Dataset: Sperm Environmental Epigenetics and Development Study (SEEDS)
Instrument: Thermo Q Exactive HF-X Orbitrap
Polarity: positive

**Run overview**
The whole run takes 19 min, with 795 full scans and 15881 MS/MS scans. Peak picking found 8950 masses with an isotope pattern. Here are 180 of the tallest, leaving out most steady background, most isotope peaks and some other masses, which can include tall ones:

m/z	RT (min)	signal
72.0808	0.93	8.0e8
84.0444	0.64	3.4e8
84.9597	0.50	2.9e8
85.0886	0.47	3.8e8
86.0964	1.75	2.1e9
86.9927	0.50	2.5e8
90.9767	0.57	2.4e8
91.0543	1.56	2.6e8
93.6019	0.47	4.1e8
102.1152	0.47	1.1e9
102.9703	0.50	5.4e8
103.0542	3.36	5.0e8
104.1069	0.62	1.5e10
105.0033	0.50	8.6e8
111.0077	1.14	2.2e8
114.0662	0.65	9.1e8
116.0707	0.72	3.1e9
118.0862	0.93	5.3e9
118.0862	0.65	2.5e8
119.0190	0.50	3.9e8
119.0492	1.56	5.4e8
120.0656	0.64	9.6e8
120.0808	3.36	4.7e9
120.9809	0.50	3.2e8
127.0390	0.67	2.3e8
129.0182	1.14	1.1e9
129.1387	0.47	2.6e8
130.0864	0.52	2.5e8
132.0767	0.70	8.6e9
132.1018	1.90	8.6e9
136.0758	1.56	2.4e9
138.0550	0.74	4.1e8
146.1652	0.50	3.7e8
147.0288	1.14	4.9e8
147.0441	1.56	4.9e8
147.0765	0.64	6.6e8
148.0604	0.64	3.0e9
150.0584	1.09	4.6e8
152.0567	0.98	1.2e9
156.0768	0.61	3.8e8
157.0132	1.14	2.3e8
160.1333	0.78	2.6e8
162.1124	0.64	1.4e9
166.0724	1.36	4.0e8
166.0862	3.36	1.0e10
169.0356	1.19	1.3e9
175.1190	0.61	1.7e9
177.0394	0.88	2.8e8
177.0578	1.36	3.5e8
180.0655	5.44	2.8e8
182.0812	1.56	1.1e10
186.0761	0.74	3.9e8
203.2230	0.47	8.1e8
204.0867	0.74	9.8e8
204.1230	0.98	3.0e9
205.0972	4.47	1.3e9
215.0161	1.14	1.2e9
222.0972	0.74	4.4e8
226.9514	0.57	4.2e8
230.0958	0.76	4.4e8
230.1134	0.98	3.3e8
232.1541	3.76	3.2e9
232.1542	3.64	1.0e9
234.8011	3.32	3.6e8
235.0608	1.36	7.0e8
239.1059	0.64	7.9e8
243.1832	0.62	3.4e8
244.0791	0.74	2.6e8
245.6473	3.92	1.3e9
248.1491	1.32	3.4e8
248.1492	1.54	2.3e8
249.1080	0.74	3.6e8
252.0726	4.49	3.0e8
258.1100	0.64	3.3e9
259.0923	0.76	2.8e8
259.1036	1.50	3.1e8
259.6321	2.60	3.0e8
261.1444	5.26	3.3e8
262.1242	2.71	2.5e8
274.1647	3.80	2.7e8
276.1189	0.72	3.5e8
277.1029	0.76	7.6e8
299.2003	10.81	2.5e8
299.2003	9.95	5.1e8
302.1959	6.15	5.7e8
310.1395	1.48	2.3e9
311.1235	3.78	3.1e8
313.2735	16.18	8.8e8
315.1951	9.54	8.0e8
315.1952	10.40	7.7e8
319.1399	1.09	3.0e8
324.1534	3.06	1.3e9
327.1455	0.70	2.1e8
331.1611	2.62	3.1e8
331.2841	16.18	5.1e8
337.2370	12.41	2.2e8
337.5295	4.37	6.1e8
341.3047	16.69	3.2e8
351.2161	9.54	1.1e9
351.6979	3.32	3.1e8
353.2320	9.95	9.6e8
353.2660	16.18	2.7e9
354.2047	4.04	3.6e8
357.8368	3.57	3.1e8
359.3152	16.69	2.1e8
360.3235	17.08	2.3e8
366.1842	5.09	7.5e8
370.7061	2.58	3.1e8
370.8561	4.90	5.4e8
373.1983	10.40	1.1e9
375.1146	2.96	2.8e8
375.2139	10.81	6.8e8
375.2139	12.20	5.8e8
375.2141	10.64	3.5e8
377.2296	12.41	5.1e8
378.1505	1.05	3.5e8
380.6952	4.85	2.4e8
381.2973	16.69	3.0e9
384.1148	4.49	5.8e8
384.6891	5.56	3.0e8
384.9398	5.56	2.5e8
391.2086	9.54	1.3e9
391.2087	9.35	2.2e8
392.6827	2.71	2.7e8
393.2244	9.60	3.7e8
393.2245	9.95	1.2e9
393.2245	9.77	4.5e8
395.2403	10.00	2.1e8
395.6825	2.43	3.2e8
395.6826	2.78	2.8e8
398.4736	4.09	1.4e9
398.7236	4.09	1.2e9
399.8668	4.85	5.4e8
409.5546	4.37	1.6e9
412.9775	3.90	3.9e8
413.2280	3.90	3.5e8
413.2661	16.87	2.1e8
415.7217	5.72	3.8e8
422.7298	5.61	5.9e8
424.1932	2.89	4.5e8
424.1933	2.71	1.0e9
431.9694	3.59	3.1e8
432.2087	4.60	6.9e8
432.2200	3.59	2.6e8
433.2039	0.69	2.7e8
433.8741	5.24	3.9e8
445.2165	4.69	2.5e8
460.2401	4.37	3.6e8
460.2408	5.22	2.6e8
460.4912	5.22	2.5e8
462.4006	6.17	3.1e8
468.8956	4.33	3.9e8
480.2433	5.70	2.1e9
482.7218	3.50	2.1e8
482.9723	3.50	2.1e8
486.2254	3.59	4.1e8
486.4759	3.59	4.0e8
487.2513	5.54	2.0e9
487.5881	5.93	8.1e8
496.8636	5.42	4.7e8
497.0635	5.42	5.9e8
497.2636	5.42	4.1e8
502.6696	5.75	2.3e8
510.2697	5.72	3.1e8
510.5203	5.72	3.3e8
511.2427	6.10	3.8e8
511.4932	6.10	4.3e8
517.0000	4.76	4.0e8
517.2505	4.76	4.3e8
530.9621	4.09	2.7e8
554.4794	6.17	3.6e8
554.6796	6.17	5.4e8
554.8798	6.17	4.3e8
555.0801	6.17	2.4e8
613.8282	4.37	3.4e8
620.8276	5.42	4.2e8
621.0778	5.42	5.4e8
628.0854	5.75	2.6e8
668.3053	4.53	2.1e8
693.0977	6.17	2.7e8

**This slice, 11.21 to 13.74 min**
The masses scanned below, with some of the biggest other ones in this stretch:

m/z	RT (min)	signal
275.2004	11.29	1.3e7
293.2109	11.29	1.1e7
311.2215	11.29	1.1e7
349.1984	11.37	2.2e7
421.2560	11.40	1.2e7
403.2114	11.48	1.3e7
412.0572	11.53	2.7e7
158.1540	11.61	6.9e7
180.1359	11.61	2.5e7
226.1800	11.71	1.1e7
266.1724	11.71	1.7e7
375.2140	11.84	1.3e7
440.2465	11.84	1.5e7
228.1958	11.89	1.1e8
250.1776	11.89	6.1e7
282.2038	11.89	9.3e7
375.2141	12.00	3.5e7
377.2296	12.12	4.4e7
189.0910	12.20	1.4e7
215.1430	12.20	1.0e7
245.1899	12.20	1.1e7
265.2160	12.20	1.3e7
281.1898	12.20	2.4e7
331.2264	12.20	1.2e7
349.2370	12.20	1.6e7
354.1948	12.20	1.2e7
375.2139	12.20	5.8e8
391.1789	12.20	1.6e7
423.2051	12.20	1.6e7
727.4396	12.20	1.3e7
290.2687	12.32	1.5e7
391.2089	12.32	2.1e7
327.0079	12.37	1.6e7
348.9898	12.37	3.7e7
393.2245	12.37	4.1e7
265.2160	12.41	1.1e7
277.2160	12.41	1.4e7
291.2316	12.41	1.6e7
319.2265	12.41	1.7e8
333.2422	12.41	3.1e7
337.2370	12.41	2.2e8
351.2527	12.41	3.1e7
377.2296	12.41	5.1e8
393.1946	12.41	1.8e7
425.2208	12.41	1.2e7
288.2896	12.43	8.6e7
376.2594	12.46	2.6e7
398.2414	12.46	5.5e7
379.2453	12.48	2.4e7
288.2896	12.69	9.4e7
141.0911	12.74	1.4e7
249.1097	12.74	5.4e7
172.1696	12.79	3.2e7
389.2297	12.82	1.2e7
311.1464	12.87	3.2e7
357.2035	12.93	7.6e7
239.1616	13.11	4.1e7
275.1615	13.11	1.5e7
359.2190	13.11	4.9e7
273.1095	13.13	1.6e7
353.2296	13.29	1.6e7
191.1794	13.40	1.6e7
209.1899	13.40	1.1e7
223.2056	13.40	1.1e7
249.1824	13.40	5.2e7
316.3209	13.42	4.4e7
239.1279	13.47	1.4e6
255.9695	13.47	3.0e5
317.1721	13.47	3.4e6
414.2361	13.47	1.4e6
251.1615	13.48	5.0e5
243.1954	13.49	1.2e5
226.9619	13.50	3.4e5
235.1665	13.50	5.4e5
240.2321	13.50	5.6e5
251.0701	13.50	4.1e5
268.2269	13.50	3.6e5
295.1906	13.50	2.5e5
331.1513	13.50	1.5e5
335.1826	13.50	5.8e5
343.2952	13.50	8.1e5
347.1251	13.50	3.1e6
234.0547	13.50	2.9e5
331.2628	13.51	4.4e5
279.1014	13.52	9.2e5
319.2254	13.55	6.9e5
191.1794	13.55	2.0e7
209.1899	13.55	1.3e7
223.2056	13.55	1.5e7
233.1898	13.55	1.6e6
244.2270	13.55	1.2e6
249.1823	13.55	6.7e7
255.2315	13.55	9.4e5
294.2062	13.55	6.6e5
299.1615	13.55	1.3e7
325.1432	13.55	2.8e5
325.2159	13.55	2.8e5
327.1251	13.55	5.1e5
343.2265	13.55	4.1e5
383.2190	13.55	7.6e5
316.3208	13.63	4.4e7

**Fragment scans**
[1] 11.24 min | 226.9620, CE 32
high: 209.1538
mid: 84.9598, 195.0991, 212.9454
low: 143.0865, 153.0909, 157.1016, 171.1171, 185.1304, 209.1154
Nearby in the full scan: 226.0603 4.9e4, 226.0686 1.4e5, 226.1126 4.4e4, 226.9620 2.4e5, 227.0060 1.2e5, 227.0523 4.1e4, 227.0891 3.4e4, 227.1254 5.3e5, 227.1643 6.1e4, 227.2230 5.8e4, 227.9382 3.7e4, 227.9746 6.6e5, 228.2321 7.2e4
No formula scored well. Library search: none. The spectrum may be mixed.

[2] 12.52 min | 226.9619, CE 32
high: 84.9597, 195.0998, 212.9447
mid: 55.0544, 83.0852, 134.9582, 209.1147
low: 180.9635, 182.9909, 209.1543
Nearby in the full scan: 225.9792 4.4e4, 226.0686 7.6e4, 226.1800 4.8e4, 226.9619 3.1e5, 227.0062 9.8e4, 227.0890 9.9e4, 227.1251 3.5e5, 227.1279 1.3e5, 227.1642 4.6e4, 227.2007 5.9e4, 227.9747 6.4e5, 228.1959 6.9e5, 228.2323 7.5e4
No formula scored well. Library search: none. The spectrum may be mixed.

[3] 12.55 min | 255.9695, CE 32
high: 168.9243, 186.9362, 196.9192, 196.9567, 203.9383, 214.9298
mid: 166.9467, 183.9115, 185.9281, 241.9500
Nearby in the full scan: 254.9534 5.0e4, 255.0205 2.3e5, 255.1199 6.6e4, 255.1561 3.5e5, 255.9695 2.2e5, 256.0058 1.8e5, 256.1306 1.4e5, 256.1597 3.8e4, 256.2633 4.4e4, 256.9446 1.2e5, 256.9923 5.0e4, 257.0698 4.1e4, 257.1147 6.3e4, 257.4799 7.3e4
Reads as inorganic or metal-containing ion. Confidence 0.80. The spectrum may be mixed.

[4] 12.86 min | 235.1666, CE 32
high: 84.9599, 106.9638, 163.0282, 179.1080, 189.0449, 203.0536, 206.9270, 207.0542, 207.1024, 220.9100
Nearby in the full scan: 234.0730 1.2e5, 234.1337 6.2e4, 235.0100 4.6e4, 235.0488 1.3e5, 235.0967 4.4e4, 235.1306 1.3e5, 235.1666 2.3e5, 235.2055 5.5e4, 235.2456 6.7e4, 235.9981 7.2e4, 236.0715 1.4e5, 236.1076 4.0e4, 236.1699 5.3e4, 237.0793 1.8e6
No formula scored well. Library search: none. The spectrum may be mixed.

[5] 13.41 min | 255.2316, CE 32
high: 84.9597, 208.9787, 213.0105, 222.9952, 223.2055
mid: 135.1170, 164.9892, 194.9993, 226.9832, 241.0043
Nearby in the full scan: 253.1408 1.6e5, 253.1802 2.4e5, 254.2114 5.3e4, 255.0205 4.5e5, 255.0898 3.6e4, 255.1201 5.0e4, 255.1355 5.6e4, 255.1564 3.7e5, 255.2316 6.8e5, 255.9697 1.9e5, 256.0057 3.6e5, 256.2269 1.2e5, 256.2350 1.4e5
Composition C16H31O2+; not identified further. This scan alone may not settle the call. Much of the strong signal is not assigned to this ion. The spectrum may be mixed.

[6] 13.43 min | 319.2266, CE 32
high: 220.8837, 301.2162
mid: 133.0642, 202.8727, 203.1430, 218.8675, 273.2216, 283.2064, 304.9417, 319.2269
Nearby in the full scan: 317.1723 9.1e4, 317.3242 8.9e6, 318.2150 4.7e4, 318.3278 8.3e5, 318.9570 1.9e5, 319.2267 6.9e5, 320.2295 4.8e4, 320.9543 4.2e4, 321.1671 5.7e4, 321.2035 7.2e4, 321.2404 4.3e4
Composition C20H31O3+; not identified further. Confidence 1.00.
Peaks: 319.2269 C20H31O3+ (precursor); 301.2162 C20H29O2+ (H2O lost); 283.2064 C20H27O+ (2 H2O lost); 273.2216 C19H29O+ (CH2O2 lost); 203.1430 C14H19O+; 133.0642 C9H9O+
Candidates, with the chance of each: PGB1, CCCCCC(O)C=CC1=C(CCCCCCC(=O)O)C(=O)CC1 as [M+H-H2O]+ (0.46); alprostadil, CCCCCC(O)C=CC1C(O)CC(=O)C1CCCCCCC(=O)O as [M+H-2H2O]+ (0.12); CCCCCC(O)C=CC1=C(CCCCCCC(=O)O)CCC1=O as [M+H-H2O]+ (0.10); CCCCCC1C(=O)C=CC1C=CC(O)CCCCCCC(=O)O as [M+H-H2O]+ (0.04); CCCCCC1=C(C=CC(O)CCCCCCC(=O)O)C(=O)CC1 as [M+H-H2O]+ (0.03); something else (0.25)

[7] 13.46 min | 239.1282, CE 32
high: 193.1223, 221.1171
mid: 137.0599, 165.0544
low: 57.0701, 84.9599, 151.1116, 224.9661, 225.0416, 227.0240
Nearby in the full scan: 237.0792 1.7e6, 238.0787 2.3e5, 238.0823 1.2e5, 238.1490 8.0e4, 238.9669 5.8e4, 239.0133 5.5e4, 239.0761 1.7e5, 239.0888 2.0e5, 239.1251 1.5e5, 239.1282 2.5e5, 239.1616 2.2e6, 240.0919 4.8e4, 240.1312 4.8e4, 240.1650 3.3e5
C13H19O4+; most likely C13H18O4 as [M+H]+. No structure assigned. Confidence 0.97.
Peaks: 221.1171 C13H17O3+ (H2O lost); 193.1223 C12H17O2+ (CH2O2 lost); 165.0544 C9H9O3+ (C4H10O lost); 151.1116 C10H15O+ (C3H4O3 lost); 137.0599 C8H9O2+; 57.0701 C4H9+

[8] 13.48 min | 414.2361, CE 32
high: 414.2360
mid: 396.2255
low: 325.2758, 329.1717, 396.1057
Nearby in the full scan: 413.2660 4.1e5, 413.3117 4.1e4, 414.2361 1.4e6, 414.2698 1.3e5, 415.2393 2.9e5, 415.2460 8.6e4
C21H33N3NaO4+; most likely C21H33N3O4 as [M+Na]+. No structure assigned. This ion alone may not settle the call. Confidence 0.70.
Peaks: 414.2360 C21H33N3NaO4+ (precursor); 396.2255 C21H31N3NaO3+ (H2O lost); 329.1717 C18H26NaO4+ (C3H7N3 lost)

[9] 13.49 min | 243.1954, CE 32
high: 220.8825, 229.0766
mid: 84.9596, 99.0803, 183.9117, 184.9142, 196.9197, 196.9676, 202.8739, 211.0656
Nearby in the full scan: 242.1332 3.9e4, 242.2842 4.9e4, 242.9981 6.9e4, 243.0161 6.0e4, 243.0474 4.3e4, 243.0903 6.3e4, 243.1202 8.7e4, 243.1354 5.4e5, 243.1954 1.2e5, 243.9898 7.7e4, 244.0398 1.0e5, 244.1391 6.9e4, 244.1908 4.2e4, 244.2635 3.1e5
Low-mass fragments fit 99.0803 C6H11O+. No formula scored well. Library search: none. The spectrum may be mixed.

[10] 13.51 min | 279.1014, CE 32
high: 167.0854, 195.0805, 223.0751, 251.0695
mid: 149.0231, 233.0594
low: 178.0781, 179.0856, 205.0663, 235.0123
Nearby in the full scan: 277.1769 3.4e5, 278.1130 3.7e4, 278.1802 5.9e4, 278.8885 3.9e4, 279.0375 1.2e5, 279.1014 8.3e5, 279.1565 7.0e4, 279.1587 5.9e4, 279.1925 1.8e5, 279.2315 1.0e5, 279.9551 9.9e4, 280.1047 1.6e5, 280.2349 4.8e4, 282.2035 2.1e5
Composition C18H15O3+; not identified further. Confidence 1.00.
Peaks: 251.0695 C16H11O3+ (C2H4 lost); 233.0594 C16H9O2+ (C2H6O lost); 223.0751 C15H11O2+ (C3H4O lost); 195.0805 C14H11O+ (C4H4O2 lost); 179.0856 C14H11+; 167.0854 C13H11+; 149.0231 C8H5O3+

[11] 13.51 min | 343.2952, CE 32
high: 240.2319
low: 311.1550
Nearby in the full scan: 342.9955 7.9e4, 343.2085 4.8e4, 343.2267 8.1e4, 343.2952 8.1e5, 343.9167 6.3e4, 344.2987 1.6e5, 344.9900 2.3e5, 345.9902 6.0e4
Composition C19H39N2O3+; not identified further. Confidence 1.00. Class: Carboxylic acids and derivatives.
Peaks: 240.2319 C15H30NO+

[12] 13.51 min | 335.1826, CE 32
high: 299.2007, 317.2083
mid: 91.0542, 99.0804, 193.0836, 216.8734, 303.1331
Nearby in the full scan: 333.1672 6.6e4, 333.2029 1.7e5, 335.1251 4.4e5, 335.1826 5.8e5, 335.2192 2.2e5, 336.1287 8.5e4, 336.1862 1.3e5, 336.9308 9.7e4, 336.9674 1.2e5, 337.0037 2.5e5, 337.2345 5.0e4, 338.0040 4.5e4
Ion formula probably C17H28NaO5+. The call may need more than this one scan. The spectrum may be mixed.

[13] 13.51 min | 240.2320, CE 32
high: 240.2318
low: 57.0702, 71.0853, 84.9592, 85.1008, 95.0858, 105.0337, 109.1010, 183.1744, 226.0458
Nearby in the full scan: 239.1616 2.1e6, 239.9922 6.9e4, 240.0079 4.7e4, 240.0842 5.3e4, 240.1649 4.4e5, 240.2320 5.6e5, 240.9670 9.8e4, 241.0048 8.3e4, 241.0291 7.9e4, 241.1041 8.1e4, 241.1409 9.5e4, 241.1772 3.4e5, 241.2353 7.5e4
Comes out with scan 11, which has this ion among its fragments, so it may be a piece broken off in the ion source. Without that clue: Ion formula probably C15H30NO+. Possibly formed in the source. Confidence 0.78. The spectrum may be mixed.
Peaks: 240.2318 C15H30NO+ (precursor); 183.1744 C12H23O+ (C3H7N lost); 109.1010 C8H13+; 95.0858 C7H11+; 85.1008 C6H13+; 71.0853 C5H11+; 57.0702 C4H9+

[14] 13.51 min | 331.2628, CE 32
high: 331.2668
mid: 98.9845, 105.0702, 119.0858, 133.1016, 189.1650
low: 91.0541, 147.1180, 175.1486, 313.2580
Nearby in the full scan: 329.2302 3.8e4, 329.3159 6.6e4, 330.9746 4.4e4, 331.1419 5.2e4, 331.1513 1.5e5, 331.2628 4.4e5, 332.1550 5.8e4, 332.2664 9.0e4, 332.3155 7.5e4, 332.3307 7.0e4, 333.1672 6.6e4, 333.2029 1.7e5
Low-mass fragments fit 133.1016 C10H13+, 119.0858 C9H11+, 105.0702 C8H9+, 91.0541 C7H7+. No formula scored well. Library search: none.

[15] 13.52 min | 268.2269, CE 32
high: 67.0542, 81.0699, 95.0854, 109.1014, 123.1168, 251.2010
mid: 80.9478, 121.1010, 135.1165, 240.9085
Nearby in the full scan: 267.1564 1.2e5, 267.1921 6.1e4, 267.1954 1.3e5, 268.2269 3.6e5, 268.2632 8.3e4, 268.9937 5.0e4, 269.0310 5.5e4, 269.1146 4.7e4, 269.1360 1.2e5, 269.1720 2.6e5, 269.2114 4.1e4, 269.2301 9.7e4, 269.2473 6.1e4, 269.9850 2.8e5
Composition C16H30NO2+; not identified further. Confidence 0.99.
Peaks: 251.2010 C16H27O2+ (NH3 lost); 135.1165 C10H15+; 123.1168 C9H15+; 121.1010 C9H13+; 109.1014 C8H13+; 95.0854 C7H11+; 81.0699 C6H9+; 67.0542 C5H7+

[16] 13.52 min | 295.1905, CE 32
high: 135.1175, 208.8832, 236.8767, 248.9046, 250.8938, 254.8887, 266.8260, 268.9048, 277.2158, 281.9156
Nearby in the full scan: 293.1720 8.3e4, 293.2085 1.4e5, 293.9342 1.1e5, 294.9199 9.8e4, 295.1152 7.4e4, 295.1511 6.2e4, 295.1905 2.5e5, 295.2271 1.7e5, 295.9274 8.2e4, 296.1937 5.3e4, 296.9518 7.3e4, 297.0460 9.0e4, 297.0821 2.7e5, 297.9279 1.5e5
Ion formula probably C17H27O4+. The call may need more than this one scan. Much of the strong signal is not assigned to this ion. The spectrum may be mixed.

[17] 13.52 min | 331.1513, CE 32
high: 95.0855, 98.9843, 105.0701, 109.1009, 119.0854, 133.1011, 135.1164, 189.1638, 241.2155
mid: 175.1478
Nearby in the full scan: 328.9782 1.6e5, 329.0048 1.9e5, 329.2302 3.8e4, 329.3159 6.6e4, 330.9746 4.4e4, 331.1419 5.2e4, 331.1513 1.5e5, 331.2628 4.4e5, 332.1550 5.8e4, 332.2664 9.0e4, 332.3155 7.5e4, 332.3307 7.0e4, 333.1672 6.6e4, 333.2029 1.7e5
Ion formula probably C17H24NaO5+. Confidence 0.59. The spectrum may be mixed.
Peaks: 189.1638 C14H21+; 175.1478 C13H19+; 135.1164 C10H15+; 133.1011 C10H13+; 119.0854 C9H11+; 109.1009 C8H13+; 105.0701 C8H9+; 95.0855 C7H11+

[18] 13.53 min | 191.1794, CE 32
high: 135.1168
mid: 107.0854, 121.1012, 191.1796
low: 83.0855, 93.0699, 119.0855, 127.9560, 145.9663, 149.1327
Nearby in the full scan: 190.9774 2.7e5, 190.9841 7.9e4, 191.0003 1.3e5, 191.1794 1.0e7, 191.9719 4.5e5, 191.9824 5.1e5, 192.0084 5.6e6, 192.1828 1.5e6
Composition C14H23+; not identified further. Confidence 1.00.
Peaks: 191.1796 C14H23+ (precursor); 149.1327 C11H17+ (C3H6 lost); 135.1168 C10H15+ (C4H8 lost); 121.1012 C9H13+ (C5H10 lost); 119.0855 C9H11+ (C5H12 lost); 107.0854 C8H11+ (C6H12 lost); 93.0699 C7H9+ (C7H14 lost); 83.0855 C6H11+

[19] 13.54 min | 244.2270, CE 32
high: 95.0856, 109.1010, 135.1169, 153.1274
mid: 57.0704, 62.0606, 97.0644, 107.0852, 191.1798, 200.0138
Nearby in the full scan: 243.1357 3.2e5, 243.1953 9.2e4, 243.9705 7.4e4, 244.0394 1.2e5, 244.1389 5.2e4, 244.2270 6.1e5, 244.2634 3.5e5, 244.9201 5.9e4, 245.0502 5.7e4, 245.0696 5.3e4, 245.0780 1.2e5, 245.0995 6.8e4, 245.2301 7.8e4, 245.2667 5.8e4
Ion formula probably C14H30NO2+. Confidence 0.74. The spectrum may be mixed.
Peaks: 191.1798 C14H23+ (2 H2O + NH3 lost); 109.1010 C8H13+; 107.0852 C8H11+; 97.0644 C6H9O+; 95.0856 C7H11+; 57.0704 C4H9+

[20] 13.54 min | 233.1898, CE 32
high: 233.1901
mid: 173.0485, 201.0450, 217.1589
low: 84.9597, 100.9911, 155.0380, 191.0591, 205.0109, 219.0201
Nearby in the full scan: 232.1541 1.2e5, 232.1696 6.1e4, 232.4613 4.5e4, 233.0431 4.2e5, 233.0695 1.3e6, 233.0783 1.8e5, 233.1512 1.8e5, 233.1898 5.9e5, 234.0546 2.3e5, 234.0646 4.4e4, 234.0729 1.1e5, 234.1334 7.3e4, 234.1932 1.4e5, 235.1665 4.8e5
No formula scored well. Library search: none. The spectrum may be mixed.

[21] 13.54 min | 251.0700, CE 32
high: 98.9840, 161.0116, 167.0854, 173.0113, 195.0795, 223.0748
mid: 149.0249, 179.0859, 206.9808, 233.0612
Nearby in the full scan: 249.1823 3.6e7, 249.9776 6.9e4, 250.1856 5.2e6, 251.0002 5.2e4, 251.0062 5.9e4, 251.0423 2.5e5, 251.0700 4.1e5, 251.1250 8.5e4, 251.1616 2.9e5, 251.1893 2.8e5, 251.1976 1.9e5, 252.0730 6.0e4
C16H11O3+; most likely C16H10O3 as [M+H]+. No structure assigned. The spectrum may be mixed.

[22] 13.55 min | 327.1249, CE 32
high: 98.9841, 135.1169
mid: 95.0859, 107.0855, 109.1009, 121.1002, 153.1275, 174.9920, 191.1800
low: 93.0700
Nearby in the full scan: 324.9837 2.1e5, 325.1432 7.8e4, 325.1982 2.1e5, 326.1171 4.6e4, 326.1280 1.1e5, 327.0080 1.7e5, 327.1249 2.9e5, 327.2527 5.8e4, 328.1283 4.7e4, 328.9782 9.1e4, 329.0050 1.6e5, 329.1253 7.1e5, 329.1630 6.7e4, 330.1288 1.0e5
Low-mass fragments fit 153.1275 C10H17O+, 135.1169 C10H15+, 109.1009 C8H13+, 107.0855 C8H11+, 95.0859 C7H11+, 93.0700 C7H9+. No formula scored well. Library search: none.

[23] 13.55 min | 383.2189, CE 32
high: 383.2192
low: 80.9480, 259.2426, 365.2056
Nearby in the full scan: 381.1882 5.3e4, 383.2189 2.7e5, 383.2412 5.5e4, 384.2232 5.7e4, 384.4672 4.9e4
Composition C22H32NaO4+; not identified further. This ion alone may not settle the call.

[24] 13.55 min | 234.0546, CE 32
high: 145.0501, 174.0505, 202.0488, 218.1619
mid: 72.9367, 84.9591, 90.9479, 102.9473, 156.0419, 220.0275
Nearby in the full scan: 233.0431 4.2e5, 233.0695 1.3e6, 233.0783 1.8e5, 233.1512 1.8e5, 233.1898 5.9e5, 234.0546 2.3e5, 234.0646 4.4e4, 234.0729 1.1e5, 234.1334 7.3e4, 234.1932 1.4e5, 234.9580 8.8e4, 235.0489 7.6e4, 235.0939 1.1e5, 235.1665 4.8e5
No formula scored well. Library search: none. The spectrum may be mixed.

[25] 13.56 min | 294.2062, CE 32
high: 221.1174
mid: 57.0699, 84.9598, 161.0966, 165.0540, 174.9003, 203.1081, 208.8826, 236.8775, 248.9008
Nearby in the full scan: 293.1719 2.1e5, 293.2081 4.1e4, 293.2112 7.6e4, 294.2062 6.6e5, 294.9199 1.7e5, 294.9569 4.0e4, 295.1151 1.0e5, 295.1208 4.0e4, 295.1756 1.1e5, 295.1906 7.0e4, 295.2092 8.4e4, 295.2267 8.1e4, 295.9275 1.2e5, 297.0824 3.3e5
Composition C17H28NO3+; not identified further. This scan alone may not settle the call. Confidence 0.98.
Peaks: 221.1174 C13H17O3+ (C4H11N lost); 165.0540 C9H9O3+; 161.0966 C11H13O+; 57.0699 C4H9+

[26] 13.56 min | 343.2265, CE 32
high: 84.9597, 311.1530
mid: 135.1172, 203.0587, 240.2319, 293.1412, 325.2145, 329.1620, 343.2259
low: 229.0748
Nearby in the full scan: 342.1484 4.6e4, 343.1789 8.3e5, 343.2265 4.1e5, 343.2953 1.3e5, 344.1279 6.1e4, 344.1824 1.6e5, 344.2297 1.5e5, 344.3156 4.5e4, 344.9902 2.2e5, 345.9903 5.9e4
Ion formula probably C22H31O3+. Much of the strong signal is not assigned to this ion. The spectrum may be mixed.

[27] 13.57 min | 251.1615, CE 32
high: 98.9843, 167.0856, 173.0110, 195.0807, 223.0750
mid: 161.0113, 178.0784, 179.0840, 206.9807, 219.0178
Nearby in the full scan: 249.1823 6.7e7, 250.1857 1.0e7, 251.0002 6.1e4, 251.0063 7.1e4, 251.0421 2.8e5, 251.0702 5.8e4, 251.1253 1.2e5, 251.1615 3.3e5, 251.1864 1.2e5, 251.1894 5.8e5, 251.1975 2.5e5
Ion formula probably C13H24NaO3+. This ion alone may not settle the call. Much of the strong signal is not assigned to this ion. The spectrum may be mixed.

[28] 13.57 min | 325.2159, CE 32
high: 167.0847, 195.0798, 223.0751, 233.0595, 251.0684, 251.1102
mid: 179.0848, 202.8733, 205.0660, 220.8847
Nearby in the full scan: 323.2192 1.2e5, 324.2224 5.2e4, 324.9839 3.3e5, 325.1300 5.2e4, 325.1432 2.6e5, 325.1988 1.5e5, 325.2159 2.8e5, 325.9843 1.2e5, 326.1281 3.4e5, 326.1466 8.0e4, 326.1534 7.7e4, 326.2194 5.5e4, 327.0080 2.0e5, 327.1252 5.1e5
No formula scored well. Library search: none. The spectrum may be mixed.

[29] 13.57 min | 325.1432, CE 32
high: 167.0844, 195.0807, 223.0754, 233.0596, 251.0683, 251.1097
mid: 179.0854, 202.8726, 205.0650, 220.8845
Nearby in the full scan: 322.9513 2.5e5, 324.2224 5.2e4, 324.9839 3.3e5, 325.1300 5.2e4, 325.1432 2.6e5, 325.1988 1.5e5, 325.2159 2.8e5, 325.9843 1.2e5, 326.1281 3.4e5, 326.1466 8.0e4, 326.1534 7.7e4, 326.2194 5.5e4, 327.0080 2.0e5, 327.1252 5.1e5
C20H21O4+; most likely C20H20O4 as [M+H]+. No structure assigned. The spectrum may be mixed.

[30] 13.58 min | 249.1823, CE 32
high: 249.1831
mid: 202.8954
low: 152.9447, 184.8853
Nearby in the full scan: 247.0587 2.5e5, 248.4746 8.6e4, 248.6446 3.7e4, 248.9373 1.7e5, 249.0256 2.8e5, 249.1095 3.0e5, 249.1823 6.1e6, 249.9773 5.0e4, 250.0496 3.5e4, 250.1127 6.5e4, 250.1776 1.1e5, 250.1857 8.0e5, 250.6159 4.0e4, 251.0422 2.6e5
Elutes with scan 19, and together they fit one molecule, C14H26O2, as [M+NH4]+ there and [M+Na]+ here. Without that clue: Reads as inorganic or metal-containing ion. This scan alone may not settle the call. Confidence 0.78.

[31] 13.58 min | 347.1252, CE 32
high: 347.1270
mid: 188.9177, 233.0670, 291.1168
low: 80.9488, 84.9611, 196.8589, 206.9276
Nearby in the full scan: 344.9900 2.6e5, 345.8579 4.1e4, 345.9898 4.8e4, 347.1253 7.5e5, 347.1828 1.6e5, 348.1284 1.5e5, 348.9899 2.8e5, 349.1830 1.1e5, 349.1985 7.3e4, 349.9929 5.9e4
Ion formula probably C20H20NaO4+. This ion alone may not settle the call.

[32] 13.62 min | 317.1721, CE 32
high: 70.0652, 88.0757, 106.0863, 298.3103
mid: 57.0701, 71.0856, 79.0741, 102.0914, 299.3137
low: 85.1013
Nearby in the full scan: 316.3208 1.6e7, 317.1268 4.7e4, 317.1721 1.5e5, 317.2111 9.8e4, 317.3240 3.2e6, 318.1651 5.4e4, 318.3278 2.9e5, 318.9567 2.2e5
Low-mass fragments fit 106.0863 C4H12NO2+, 102.0914 C5H12NO+, 88.0757 C4H10NO+, 85.1013 C6H13+, 71.0856 C5H11+, 70.0652 C4H8N+, 57.0701 C4H9+. No formula scored well. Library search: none. The spectrum may be mixed.

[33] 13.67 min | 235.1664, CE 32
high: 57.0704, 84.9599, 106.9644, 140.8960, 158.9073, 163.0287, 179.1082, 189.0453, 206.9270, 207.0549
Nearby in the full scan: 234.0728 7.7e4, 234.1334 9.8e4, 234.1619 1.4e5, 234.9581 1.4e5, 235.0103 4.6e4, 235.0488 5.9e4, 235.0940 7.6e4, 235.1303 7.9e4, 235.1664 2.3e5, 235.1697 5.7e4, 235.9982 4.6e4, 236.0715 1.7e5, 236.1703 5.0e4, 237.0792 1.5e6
Low-mass fragments fit 57.0704 C4H9+. No formula scored well. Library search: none. The spectrum may be mixed.

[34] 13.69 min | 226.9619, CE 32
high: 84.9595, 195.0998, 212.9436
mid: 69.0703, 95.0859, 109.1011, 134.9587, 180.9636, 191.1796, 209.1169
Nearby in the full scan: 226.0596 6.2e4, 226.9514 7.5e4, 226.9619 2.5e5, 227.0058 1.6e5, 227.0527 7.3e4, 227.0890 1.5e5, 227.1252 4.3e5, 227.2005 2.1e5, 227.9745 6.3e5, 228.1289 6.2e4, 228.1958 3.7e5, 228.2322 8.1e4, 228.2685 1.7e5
No formula scored well. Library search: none. The spectrum may be mixed.

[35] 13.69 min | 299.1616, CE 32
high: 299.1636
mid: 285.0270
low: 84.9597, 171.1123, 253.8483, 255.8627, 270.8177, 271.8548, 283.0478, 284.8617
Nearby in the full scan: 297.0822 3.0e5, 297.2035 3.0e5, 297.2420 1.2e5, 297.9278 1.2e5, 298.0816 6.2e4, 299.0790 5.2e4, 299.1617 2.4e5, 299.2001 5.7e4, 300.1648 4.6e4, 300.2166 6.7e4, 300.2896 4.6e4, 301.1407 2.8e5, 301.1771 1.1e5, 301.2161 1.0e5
Composition C17H24NaO3+; not identified further. This scan alone may not settle the call.

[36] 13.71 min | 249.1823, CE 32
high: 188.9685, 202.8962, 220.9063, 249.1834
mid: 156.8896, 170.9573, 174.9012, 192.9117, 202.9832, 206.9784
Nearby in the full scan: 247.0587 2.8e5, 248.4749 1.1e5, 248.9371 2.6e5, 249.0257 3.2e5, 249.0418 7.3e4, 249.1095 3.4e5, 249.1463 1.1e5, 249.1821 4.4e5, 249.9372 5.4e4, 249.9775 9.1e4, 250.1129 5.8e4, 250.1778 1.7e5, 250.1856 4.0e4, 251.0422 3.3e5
Appears at about the same time as scan 19, and the two masses fit one molecule, C14H26O2, as [M+NH4]+ there and [M+Na]+ here. From this scan alone: Reads as inorganic or metal-containing ion. Confidence 0.80. The spectrum may be mixed.

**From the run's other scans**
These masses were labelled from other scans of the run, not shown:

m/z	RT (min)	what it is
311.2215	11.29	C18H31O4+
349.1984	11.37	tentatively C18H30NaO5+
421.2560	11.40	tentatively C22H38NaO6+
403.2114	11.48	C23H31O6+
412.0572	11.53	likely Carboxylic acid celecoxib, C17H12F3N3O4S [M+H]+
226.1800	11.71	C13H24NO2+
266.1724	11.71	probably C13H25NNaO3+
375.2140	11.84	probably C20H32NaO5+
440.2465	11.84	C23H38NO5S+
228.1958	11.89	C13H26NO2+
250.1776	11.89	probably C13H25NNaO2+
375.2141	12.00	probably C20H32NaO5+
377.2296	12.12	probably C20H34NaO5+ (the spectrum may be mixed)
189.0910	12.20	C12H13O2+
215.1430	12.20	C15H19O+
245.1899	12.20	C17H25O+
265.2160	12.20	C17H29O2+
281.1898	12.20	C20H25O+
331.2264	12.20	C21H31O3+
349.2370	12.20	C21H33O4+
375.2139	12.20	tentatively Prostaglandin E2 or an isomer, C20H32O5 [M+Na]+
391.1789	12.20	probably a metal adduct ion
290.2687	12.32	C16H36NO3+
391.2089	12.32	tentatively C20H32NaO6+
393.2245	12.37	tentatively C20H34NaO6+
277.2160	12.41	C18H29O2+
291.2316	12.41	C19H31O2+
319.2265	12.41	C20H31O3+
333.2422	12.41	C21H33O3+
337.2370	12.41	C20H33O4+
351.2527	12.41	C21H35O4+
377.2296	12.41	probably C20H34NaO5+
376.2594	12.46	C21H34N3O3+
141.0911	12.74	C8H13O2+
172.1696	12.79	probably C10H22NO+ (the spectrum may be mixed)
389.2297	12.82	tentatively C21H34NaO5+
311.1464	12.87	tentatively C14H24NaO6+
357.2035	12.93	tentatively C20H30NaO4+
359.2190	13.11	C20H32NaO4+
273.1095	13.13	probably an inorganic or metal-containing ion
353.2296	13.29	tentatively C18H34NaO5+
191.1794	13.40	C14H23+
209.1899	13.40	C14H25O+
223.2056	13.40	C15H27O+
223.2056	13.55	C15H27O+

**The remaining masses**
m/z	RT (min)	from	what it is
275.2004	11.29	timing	probably [M+H-2H2O]+ of the molecule that gives 311.2215 (C18H30O4)
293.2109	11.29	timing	probably [M+H-H2O]+ of the molecule that gives 311.2215 (C18H30O4)
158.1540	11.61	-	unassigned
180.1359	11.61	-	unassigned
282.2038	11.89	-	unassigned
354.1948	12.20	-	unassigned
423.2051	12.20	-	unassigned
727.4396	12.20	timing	probably [2M+Na]+ of the molecule that gives 375.2139 (tentatively Prostaglandin E2 or an isomer)
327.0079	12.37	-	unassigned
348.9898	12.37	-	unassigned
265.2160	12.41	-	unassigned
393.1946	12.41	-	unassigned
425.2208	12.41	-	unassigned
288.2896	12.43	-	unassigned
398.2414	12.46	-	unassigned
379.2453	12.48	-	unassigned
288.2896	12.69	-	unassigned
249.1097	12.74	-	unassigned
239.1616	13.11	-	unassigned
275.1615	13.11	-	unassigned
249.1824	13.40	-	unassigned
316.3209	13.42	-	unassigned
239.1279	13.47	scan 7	probably C13H18O4 [M+H]+
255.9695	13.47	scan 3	probably an inorganic or metal-containing ion
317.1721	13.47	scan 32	unassigned
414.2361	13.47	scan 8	probably C21H33N3O4 [M+Na]+
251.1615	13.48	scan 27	tentatively C13H24NaO3+ (the spectrum may be mixed)
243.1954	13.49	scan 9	unassigned
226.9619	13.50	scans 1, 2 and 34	unassigned
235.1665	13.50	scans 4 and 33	unassigned
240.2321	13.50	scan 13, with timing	C15H30NO+, probably an in-source fragment of the molecule that gives 343.2952 (C19H39N2O3+)
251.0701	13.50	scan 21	probably C16H10O3 [M+H]+ (the spectrum may be mixed)
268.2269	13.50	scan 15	C16H30NO2+
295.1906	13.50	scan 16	tentatively C17H27O4+ (the spectrum may be mixed)
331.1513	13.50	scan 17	tentatively C17H24NaO5+ (the spectrum may be mixed)
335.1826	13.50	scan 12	tentatively C17H28NaO5+ (the spectrum may be mixed)
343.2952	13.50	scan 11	C19H39N2O3+
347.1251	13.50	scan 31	tentatively C20H20NaO4+
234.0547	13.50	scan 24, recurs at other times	unassigned (perhaps background, or a peak's tail)
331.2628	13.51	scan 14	unassigned
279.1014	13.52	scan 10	C18H15O3+
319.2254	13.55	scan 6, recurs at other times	C20H31O3+ (perhaps background, or a peak's tail)
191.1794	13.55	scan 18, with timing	probably [M+H-2H2O]+ of the molecule that gives 244.2270 (tentatively C14H26O2)
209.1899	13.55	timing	probably [M+H-H2O]+ of the molecule that gives 244.2270 (tentatively C14H26O2)
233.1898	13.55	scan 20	unassigned
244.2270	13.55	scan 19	tentatively C14H30NO2+ (the spectrum may be mixed), which with 249.1823, 209.1899 and 191.1794 fits [M+NH4]+ of C14H26O2
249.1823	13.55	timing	probably [M+Na]+ of the molecule that gives 244.2270 (tentatively C14H26O2)
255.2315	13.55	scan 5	probably C16H31O2+ (the spectrum may be mixed)
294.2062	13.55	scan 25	probably C17H28NO3+
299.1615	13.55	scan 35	probably C17H24NaO3+
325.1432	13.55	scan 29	probably C20H20O4 [M+H]+ (the spectrum may be mixed)
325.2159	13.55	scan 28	unassigned
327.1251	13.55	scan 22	unassigned
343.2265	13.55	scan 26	tentatively C22H31O3+ (the spectrum may be mixed)
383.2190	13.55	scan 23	probably C22H32NaO4+
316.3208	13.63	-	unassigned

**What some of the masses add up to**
- At 11.29 min, 3 masses probably come from one molecule, C18H30O4: 311.2215 [M+H]+, 293.2109 [M+H-H2O]+ and 275.2004 [M+H-2H2O]+.
- At 12.20 min, 2 masses probably come from one molecule, tentatively Prostaglandin E2 or an isomer (C20H32O5): 375.2139 [M+Na]+ and 727.4396 [2M+Na]+.
- At 13.55 min, 4 masses probably come from one molecule, C14H26O2: 244.2270 [M+NH4]+, 249.1823 [M+Na]+, 209.1899 [M+H-H2O]+ and 191.1794 [M+H-2H2O]+.